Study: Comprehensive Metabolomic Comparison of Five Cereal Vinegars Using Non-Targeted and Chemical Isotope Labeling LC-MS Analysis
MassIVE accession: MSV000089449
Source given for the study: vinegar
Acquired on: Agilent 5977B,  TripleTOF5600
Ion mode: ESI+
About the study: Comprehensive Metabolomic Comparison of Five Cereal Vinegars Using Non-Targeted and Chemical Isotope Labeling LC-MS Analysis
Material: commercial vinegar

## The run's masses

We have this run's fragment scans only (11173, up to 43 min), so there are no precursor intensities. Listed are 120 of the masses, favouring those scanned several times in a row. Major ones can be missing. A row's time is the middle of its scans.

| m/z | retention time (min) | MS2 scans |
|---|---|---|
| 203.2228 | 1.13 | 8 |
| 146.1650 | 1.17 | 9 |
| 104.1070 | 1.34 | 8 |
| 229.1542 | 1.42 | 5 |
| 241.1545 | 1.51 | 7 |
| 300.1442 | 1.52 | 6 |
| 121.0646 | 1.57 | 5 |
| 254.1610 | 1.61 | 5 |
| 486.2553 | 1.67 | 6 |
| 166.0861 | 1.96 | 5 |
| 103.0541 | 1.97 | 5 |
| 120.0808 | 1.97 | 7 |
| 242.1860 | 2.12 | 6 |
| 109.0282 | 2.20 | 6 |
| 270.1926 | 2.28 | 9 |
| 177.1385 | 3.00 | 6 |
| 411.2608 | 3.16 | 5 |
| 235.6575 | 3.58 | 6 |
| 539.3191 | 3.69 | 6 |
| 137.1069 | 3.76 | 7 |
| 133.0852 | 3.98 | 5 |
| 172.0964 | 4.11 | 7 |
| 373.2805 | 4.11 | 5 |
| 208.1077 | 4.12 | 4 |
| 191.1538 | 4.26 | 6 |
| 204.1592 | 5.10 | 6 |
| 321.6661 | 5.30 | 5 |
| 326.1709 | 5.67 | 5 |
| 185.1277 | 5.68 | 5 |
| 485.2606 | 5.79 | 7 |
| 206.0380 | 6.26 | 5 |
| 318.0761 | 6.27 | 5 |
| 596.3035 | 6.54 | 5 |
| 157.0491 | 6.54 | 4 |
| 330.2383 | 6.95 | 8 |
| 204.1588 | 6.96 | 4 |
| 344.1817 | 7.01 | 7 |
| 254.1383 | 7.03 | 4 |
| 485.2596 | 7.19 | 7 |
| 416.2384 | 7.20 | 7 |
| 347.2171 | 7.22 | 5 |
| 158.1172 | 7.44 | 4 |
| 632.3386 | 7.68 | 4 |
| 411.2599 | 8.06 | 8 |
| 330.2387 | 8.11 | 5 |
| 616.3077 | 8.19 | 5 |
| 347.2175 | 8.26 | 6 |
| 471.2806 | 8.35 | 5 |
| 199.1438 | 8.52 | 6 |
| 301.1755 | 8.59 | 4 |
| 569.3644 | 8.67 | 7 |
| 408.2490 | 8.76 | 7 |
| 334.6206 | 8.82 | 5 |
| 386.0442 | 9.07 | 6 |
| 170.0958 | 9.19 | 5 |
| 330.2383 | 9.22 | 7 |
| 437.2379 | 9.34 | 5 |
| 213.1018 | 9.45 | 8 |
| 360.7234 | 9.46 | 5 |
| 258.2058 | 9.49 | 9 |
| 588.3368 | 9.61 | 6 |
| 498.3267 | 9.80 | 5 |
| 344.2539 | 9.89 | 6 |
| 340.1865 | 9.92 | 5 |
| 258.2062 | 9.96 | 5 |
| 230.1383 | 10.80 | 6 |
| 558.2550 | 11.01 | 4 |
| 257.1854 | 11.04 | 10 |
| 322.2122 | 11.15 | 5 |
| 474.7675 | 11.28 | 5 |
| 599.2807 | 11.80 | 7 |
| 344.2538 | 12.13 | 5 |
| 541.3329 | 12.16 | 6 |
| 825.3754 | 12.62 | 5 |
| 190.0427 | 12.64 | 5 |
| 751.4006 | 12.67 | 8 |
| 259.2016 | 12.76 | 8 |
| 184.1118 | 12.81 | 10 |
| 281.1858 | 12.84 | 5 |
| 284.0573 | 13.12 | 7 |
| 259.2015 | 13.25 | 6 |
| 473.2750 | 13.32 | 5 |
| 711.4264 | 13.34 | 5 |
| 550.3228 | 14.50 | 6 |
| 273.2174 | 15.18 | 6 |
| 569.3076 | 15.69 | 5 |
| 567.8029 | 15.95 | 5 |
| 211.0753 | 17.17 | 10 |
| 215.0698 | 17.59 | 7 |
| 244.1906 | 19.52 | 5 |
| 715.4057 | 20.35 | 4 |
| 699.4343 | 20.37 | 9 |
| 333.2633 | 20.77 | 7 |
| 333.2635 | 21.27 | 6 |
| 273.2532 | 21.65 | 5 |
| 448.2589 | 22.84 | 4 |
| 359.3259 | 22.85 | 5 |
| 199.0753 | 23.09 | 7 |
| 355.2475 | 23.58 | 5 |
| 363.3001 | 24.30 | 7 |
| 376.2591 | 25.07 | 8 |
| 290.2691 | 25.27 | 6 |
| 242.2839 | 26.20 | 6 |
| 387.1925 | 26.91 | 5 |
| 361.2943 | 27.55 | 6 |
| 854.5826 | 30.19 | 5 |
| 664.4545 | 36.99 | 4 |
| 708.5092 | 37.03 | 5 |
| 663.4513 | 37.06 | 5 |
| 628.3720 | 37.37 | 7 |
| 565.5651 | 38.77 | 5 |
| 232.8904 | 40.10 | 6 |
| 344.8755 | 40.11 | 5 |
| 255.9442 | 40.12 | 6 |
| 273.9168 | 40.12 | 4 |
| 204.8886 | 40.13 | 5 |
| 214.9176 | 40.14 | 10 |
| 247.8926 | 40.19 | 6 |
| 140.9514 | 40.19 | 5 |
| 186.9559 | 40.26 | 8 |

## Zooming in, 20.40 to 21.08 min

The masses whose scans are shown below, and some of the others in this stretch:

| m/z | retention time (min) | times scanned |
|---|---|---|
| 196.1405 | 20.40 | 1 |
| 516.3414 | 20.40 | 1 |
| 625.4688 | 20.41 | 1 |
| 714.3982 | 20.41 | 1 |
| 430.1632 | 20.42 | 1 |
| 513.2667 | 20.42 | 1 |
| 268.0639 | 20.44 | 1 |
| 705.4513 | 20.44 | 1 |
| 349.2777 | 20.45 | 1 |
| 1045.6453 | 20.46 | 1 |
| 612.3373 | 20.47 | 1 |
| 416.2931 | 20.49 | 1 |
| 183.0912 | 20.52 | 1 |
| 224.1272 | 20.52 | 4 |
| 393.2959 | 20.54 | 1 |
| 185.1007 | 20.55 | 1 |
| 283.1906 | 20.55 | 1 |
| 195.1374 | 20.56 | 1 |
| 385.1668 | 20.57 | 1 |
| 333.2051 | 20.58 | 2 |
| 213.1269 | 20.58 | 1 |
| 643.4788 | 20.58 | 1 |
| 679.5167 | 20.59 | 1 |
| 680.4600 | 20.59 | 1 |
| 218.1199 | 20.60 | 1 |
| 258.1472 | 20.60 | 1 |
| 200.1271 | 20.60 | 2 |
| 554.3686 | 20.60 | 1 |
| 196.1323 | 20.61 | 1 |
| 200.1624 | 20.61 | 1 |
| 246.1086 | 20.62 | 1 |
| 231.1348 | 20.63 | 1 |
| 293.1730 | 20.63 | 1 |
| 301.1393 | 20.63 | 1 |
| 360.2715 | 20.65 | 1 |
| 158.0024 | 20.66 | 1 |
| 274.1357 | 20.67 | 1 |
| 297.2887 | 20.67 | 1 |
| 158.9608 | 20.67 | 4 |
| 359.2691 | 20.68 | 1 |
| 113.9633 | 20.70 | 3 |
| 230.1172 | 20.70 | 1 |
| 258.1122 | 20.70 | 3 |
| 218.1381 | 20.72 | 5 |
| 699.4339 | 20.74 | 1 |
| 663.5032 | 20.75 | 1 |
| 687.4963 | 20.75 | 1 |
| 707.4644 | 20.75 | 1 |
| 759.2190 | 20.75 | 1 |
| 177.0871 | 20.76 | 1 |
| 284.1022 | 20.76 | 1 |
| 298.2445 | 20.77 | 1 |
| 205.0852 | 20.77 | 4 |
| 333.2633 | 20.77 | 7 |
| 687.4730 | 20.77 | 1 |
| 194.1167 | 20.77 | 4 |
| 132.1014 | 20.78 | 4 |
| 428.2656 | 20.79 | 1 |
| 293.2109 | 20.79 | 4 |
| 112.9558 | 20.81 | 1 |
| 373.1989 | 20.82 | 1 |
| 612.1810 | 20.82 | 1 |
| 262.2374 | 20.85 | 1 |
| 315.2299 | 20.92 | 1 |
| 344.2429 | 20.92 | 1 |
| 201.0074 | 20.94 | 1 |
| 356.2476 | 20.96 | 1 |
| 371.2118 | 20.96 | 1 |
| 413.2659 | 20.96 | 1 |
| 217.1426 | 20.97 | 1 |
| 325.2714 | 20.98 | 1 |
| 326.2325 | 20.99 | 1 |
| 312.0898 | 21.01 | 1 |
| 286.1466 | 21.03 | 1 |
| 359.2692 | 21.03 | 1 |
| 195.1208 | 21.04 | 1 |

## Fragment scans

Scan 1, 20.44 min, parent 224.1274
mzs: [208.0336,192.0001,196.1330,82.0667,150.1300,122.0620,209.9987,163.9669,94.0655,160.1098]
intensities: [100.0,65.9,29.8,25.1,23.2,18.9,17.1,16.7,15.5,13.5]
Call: Ion formula probably C12H18NO3+. Some main peaks are unassigned, so the spectrum may be mixed.

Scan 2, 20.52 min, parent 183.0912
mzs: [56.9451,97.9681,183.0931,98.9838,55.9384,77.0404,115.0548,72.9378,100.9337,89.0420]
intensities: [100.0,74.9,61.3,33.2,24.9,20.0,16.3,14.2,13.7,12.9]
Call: Ion formula probably C12H11N2+. The call may need more than this one scan. Some main peaks are unassigned, so the spectrum may be mixed.

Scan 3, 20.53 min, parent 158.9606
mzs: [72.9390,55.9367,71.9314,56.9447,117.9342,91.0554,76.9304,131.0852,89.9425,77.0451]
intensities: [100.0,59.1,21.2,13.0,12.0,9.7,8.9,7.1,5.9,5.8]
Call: Reads as inorganic or metal-containing ion. (p = 0.80)

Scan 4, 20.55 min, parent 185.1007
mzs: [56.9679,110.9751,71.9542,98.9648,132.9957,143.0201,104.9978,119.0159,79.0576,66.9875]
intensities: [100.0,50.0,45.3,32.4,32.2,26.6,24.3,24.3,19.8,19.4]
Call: No formula scored well. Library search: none.

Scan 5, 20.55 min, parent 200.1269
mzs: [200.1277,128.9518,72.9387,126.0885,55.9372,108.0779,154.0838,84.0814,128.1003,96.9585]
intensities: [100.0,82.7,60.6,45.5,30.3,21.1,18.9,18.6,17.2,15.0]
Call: Ion formula probably C10H18NO3+. This scan alone may not settle the call. Some main peaks are unassigned, so the spectrum may be mixed.

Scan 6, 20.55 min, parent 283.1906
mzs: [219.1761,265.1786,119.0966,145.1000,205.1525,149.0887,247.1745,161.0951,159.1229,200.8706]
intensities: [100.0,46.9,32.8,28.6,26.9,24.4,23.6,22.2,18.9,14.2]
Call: Ion formula probably C16H27O4+. The call may need more than this one scan.

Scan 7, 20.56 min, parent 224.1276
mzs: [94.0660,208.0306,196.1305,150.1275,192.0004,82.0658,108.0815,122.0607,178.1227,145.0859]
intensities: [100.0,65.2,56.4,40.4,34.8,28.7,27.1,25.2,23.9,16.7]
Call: Composition C12H18NO3+; not identified further. (p = 1.00).
Assigned peaks: 82.0658 C5H8N+ (C7H10O3 lost) | 94.0660 C6H8N+ (C6H10O3 lost) | 108.0815 C7H10N+ (C5H8O3 lost) | 122.0607 C7H8NO+ (C5H10O2 lost) | 145.0859 C7H13O3+ (C5H5N lost) | 150.1275 C10H16N+ (C2H2O3 lost) | 178.1227 C11H16NO+ (CH2O2 lost)

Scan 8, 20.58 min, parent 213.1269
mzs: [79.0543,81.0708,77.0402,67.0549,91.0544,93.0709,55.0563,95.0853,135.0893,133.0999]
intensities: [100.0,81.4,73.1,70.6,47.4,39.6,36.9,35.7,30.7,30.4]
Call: By mass alone: 95.0853 C7H11+, 93.0709 C7H9+, 91.0544 C7H7+, 81.0708 C6H9+, 79.0543 C6H7+, 67.0549 C5H7+. No formula scored well. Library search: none.

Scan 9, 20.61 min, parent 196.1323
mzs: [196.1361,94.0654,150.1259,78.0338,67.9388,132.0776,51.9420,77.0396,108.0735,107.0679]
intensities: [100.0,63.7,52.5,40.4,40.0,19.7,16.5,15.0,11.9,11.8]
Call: By mass alone: 94.0654 C6H8N+, 78.0338 C5H4N+, 77.0396 C6H5+. No formula scored well. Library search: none.

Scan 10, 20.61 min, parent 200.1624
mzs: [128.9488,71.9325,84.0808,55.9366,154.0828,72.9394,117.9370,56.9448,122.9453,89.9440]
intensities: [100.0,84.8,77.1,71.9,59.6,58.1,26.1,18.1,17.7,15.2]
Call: No formula scored well. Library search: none.

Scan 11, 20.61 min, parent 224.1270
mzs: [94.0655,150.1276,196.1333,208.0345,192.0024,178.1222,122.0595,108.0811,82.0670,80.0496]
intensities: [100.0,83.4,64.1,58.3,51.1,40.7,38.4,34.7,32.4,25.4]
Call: Composition C12H18NO3+; not identified further. (p = 1.00). Likely class: Carboxylic acids and derivatives.
Assigned peaks: 80.0496 C5H6N+ (C7H12O3 lost) | 94.0655 C6H8N+ (C6H10O3 lost) | 108.0811 C7H10N+ (C5H8O3 lost) | 122.0595 C7H8NO+ (C5H10O2 lost) | 150.1276 C10H16N+ (C2H2O3 lost) | 178.1222 C11H16NO+ (CH2O2 lost) | 196.1333 C11H18NO2+ (CO lost)

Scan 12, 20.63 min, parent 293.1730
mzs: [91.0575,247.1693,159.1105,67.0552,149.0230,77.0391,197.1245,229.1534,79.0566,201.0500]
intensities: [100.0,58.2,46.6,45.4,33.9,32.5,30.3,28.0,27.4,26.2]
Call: Ion formula probably C17H25O4+.

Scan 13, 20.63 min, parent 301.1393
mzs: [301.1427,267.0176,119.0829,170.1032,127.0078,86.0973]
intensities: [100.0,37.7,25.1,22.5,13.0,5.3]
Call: By mass alone: 170.1032 C6H12N5O+, 86.0973 C5H12N+. No formula scored well. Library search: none.

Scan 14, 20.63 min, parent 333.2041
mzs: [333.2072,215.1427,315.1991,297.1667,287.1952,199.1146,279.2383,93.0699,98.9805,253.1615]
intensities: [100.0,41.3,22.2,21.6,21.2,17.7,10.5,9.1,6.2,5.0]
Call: Ion formula probably C20H29O4+.

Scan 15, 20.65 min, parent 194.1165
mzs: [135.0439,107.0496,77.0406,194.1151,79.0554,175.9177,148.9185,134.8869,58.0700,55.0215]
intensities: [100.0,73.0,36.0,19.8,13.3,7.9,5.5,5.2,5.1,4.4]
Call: Composition C11H16NO2+; not identified further. (p = 1.00).
Assigned peaks: 79.0554 C6H7+ (C5H9NO2 lost) | 107.0496 C7H7O+ (C4H9NO lost) | 135.0439 C8H7O2+ (C3H9N lost)

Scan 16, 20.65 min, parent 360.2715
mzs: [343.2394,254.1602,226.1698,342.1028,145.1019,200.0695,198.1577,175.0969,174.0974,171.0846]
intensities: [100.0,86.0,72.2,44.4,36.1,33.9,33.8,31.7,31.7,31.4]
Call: By mass alone: 145.1019 C11H13+. No formula scored well. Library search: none.

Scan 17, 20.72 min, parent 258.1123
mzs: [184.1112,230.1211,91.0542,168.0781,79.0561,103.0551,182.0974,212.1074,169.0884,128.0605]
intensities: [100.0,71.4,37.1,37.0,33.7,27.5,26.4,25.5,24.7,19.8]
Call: Likely formula C15H15NO3 ([M+H]+, ion C15H16NO3+). (p = 0.97).
Assigned peaks: 91.0542 C7H7+ (C8H9NO3 lost) | 103.0551 C8H7+ (C7H9NO3 lost) | 168.0781 C9H12O3+• | 169.0884 C12H11N+• | 182.0974 C13H12N+ (C2H4O3 lost) | 184.1112 C13H14N+ (C2H2O3 lost) | 212.1074 C14H14NO+ (CH2O2 lost)

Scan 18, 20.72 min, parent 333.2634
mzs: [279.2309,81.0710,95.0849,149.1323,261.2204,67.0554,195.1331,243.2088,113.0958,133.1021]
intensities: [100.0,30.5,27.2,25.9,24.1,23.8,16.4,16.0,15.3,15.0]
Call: Likely formula C18H36O5 ([M+H]+, ion C18H37O5+). (p = 0.96).
Assigned peaks: 67.0554 C5H7+ | 81.0710 C6H9+ | 95.0849 C7H11+ | 113.0958 C7H13O+ | 133.1021 C10H13+ | 149.1323 C11H17+ | 261.2204 C18H29O+ | 279.2309 C18H31O2+ (3 H2O lost)
Ranked candidates for C18H36O5 [M+H]+: CCCCCC(O)C(O)CC(O)CCCCCCCCC(=O)O (in silico) 0.05 | 9,10,13-trihydroxystearic acid, CCCCCC(O)CCC(O)C(O)CCCCCCCC(=O)O 0.04 | 9,12,13-trihydroxyoctadecanoic acid, CCCCCC(O)C(O)CCC(O)CCCCCCCC(=O)O (in silico) 0.03 | none of these 0.88

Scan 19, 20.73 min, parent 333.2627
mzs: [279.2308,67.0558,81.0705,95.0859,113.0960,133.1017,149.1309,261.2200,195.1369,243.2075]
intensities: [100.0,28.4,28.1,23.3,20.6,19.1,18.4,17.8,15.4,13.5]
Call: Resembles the [M+H]+ spectrum of FA 18:1;O2 (m/z 315.2530); the precursor differs by +H2O. That gives C18H37O5+. The scaffold is a hypothesis.
Assigned peaks: 81.0705 C6H9+ | 95.0859 C7H11+ | 113.0960 C7H13O+ | 133.1017 C10H13+ | 261.2200 C18H29O+ | 279.2308 C18H31O2+ (3 H2O lost)

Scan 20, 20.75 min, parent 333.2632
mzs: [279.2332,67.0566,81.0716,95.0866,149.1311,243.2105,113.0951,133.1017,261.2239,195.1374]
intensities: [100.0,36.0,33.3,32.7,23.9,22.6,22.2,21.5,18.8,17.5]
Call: Likely formula C18H36O5 ([M+H]+, ion C18H37O5+). (p = 0.96). Likely class: Fatty Acyls.
Assigned peaks: 95.0866 C7H11+ | 113.0951 C7H13O+ | 133.1017 C10H13+ | 243.2105 C18H27+ | 279.2332 C18H31O2+ (3 H2O lost)
Ranked candidates for C18H36O5 [M+H]+: CCCCCC(O)C(O)CC(O)CCCCCCCCC(=O)O (in silico) 0.05 | 9,10,13-trihydroxystearic acid, CCCCCC(O)CCC(O)C(O)CCCCCCCC(=O)O 0.04 | 9,12,13-trihydroxyoctadecanoic acid, CCCCCC(O)C(O)CCC(O)CCCCCCCC(=O)O (in silico) 0.03 | none of these 0.88

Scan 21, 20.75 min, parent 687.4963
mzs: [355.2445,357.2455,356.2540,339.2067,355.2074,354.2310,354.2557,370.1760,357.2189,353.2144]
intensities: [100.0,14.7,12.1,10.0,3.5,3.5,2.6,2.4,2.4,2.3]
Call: Comes out with scan 18, and together they fit one molecule, C18H36O5, as [M+H]+ there and [2M+Na]+ here. That would make the ion C36H72NaO10+.
Assigned peaks: 357.2455 C23H33O3+

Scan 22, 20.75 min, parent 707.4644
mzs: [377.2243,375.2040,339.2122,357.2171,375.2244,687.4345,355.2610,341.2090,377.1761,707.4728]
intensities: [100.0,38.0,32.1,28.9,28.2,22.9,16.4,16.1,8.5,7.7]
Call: Tentative formulas, best first: C40H68O8P+, score 0.23. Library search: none.

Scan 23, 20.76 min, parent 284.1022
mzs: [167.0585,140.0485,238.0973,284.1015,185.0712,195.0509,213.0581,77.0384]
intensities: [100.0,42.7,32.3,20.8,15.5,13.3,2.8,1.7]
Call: [M+H]+ of C15H13N3O3; best candidate, uncertain: 2-(9H-pyrido[3,4-b]indole-3-carbonylamino)propanoic acid, CC(NC(=O)c1cc2c(cn1)[nH]c1ccccc12)C(=O)O. (p = 0.63).
Assigned peaks: 140.0485 C10H6N+ (C5H8N2O3 lost) | 167.0585 C8H9NO3+• | 185.0712 C11H9N2O+ (C4H5NO2 lost) | 238.0973 C14H12N3O+ (CH2O2 lost) | 284.1015 precursor
Ranked candidates for C15H13N3O3 [M+H]+: 2-(9H-pyrido[3,4-b]indole-3-carbonylamino)propanoic acid, CC(NC(=O)c1cc2c(cn1)[nH]c1ccccc12)C(=O)O 0.63 | CC(NC(=O)c1nccc2c1[nH]c1ccccc12)C(=O)O (in silico) 0.05 | none of these 0.32

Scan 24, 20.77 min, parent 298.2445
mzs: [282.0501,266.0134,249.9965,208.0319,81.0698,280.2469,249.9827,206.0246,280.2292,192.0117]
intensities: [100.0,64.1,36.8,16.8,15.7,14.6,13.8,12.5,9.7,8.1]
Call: Ion formula probably C18H33O3+. The selected precursor is its M+1 isotope peak.

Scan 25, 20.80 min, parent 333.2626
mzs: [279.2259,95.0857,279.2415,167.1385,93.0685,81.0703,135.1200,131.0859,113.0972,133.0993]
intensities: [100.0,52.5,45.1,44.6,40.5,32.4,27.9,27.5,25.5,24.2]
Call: Likely formula C18H36O5 ([M+H]+, ion C18H37O5+).

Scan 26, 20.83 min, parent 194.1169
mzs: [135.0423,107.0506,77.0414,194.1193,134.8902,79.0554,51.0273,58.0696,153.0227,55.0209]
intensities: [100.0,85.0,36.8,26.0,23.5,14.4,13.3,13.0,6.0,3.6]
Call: Ion formula probably C11H16NO2+. The call may need more than this one scan. Some main peaks are unassigned, so the spectrum may be mixed.

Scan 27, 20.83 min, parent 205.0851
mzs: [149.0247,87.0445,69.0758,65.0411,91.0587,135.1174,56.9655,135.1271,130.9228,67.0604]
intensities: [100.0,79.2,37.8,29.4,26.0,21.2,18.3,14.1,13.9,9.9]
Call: Ion formula probably C12H13O3+. The call may need more than this one scan. (p = 0.78).
Assigned peaks: 87.0445 C4H7O2+ (C8H6O lost) | 149.0247 C8H5O3+ (C4H8 lost)

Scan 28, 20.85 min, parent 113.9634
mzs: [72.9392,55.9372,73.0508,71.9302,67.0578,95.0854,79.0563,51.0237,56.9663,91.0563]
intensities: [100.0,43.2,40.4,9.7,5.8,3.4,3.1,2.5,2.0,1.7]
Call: Reads as inorganic or metal-containing ion. (p = 0.80)

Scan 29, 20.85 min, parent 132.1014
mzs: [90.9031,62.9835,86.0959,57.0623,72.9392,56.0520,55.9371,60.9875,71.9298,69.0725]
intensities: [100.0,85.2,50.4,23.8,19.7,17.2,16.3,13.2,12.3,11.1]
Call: Likely formula C6H13NO2 ([M+H]+, ion C6H14NO2+). Some main peaks are unassigned, so the spectrum may be mixed.

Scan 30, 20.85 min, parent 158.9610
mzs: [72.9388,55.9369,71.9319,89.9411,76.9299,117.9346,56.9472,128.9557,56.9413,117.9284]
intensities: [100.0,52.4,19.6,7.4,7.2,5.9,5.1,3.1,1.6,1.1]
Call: Reads as inorganic or metal-containing ion. (p = 0.80)

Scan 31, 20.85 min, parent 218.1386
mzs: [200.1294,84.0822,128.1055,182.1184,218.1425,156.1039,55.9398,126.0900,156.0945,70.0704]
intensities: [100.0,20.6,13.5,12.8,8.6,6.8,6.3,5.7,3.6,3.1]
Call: Ion formula probably C10H20NO4+. The call may need more than this one scan. (p = 0.78).
Assigned peaks: 182.1184 C10H16NO2+ (2 H2O lost) | 200.1294 C10H18NO3+ (H2O lost)

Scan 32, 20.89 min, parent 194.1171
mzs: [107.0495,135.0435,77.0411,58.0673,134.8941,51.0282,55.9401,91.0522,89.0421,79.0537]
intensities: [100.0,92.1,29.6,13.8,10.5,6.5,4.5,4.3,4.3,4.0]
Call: Composition C11H16NO2+; not identified further. (p = 1.00).
Assigned peaks: 79.0537 C6H7+ (C5H9NO2 lost) | 107.0495 C7H7O+ (C4H9NO lost) | 135.0435 C8H7O2+ (C3H9N lost)

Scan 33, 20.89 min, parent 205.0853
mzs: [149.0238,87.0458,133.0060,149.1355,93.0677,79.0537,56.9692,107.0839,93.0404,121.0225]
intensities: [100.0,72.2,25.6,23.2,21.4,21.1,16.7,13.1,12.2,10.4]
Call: Ion formula probably C12H13O3+. The call may need more than this one scan. Some main peaks are unassigned, so the spectrum may be mixed.

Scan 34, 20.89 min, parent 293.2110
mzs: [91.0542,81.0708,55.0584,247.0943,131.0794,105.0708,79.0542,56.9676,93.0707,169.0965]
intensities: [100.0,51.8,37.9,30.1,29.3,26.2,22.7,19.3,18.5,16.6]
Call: Ion formula probably C18H29O3+. (p = 0.53).
Assigned peaks: 79.0542 C6H7+ | 81.0708 C6H9+ | 91.0542 C7H7+ | 93.0707 C7H9+ | 105.0708 C8H9+ (C10H20O3 lost)

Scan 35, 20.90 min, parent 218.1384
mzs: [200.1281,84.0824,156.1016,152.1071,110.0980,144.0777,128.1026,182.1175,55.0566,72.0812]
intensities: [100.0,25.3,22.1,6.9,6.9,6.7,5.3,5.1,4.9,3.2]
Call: Composition C10H20NO4+; not identified further. (p = 1.00).
Assigned peaks: 152.1071 C9H14NO+ | 156.1016 C8H14NO2+ (C2H6O2 lost) | 182.1175 C10H16NO2+ (2 H2O lost) | 200.1281 C10H18NO3+ (H2O lost)

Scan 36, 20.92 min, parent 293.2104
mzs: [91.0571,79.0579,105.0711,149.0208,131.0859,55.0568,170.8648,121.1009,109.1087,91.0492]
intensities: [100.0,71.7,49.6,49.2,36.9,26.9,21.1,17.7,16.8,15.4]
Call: Ion formula probably C18H29O3+.

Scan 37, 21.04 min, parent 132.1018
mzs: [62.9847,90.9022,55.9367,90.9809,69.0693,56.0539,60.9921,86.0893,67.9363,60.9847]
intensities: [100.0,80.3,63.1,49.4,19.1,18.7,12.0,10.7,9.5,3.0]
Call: Composition C6H14NO2+; not identified further. This scan alone may not settle the call. Some main peaks are unassigned, so the spectrum may be mixed.

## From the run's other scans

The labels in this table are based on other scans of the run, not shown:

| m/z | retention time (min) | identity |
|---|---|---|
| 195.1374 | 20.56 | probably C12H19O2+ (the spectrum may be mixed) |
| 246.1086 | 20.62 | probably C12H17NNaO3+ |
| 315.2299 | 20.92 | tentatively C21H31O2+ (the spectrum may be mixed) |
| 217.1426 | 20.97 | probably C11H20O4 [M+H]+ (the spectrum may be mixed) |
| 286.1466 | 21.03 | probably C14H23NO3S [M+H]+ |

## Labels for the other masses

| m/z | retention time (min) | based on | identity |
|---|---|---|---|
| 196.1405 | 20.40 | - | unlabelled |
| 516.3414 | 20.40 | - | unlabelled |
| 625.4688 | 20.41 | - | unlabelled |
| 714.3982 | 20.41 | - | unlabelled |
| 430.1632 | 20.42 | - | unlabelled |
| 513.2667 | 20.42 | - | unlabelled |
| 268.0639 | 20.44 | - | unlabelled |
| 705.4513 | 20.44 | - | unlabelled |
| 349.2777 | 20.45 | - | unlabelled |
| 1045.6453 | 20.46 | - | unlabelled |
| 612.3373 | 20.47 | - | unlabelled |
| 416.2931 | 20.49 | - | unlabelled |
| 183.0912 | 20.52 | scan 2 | tentatively C12H11N2+ (the spectrum may be mixed) |
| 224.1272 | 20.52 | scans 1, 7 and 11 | tentatively C12H18NO3+ (the spectrum may be mixed) |
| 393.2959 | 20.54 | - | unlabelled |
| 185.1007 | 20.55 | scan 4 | unlabelled |
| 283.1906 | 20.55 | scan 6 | tentatively C16H27O4+ |
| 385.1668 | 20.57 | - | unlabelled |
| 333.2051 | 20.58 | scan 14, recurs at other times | tentatively C20H29O4+ (perhaps background, or a peak's tail) |
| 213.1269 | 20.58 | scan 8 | unlabelled |
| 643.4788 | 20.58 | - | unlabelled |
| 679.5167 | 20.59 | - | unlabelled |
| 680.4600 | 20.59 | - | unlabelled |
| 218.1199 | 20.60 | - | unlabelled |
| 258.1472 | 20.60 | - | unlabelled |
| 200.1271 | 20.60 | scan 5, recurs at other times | tentatively C10H18NO3+ (the spectrum may be mixed) (perhaps background, or a peak's tail) |
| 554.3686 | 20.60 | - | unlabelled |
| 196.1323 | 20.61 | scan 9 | unlabelled |
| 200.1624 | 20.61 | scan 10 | unlabelled |
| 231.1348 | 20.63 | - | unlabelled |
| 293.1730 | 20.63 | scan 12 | tentatively C17H25O4+ |
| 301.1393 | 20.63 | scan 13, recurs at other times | unlabelled (perhaps background, or a peak's tail) |
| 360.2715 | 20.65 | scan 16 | unlabelled |
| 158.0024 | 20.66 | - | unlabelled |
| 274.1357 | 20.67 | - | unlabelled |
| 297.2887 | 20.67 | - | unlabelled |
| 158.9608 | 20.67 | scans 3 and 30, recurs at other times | probably an inorganic or metal-containing ion (perhaps background, or a peak's tail) |
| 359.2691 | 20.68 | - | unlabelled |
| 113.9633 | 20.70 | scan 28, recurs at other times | probably an inorganic or metal-containing ion (perhaps background, or a peak's tail) |
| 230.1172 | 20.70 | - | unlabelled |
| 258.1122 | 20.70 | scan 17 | probably C15H15NO3 [M+H]+ |
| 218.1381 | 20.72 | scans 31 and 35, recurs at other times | tentatively C10H20NO4+ (perhaps background, or a peak's tail) |
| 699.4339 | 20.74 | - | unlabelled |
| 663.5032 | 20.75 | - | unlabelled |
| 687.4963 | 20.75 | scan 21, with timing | probably [2M+Na]+ of the molecule that gives 333.2633 (C18H36O5) |
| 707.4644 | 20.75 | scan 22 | unlabelled |
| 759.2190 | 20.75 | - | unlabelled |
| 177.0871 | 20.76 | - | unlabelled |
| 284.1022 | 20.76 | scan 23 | tentatively 2-(9H-pyrido[3,4-b]indole-3-carbonylamino)propanoic acid, C15H13N3O3 [M+H]+ |
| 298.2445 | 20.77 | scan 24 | perhaps an isotope peak of C18H33O3+ |
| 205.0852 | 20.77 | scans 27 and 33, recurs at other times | tentatively C12H13O3+ (perhaps background, or a peak's tail) |
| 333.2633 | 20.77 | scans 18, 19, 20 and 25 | probably C18H36O5 [M+H]+ |
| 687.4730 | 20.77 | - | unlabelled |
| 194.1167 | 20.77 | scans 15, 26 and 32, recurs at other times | C11H16NO2+ (perhaps background, or a peak's tail) |
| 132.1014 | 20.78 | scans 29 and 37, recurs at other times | probably C6H13NO2 [M+H]+ (the spectrum may be mixed) (perhaps background, or a peak's tail) |
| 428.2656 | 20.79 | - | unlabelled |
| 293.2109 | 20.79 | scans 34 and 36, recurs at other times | tentatively C18H29O3+ (perhaps background, or a peak's tail) |
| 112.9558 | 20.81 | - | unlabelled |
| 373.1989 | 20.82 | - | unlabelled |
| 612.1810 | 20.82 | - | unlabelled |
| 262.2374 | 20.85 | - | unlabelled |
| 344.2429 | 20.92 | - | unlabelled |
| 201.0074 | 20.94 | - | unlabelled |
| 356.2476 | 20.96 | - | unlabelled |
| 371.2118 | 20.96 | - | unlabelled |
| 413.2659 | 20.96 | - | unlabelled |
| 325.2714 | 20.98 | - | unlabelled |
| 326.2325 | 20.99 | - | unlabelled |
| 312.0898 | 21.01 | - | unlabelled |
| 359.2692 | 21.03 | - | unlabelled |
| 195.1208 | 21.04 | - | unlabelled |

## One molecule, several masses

- At 20.77 min, 2 masses probably come from one molecule, C18H36O5: 333.2633 [M+H]+ and 687.4963 [2M+Na]+.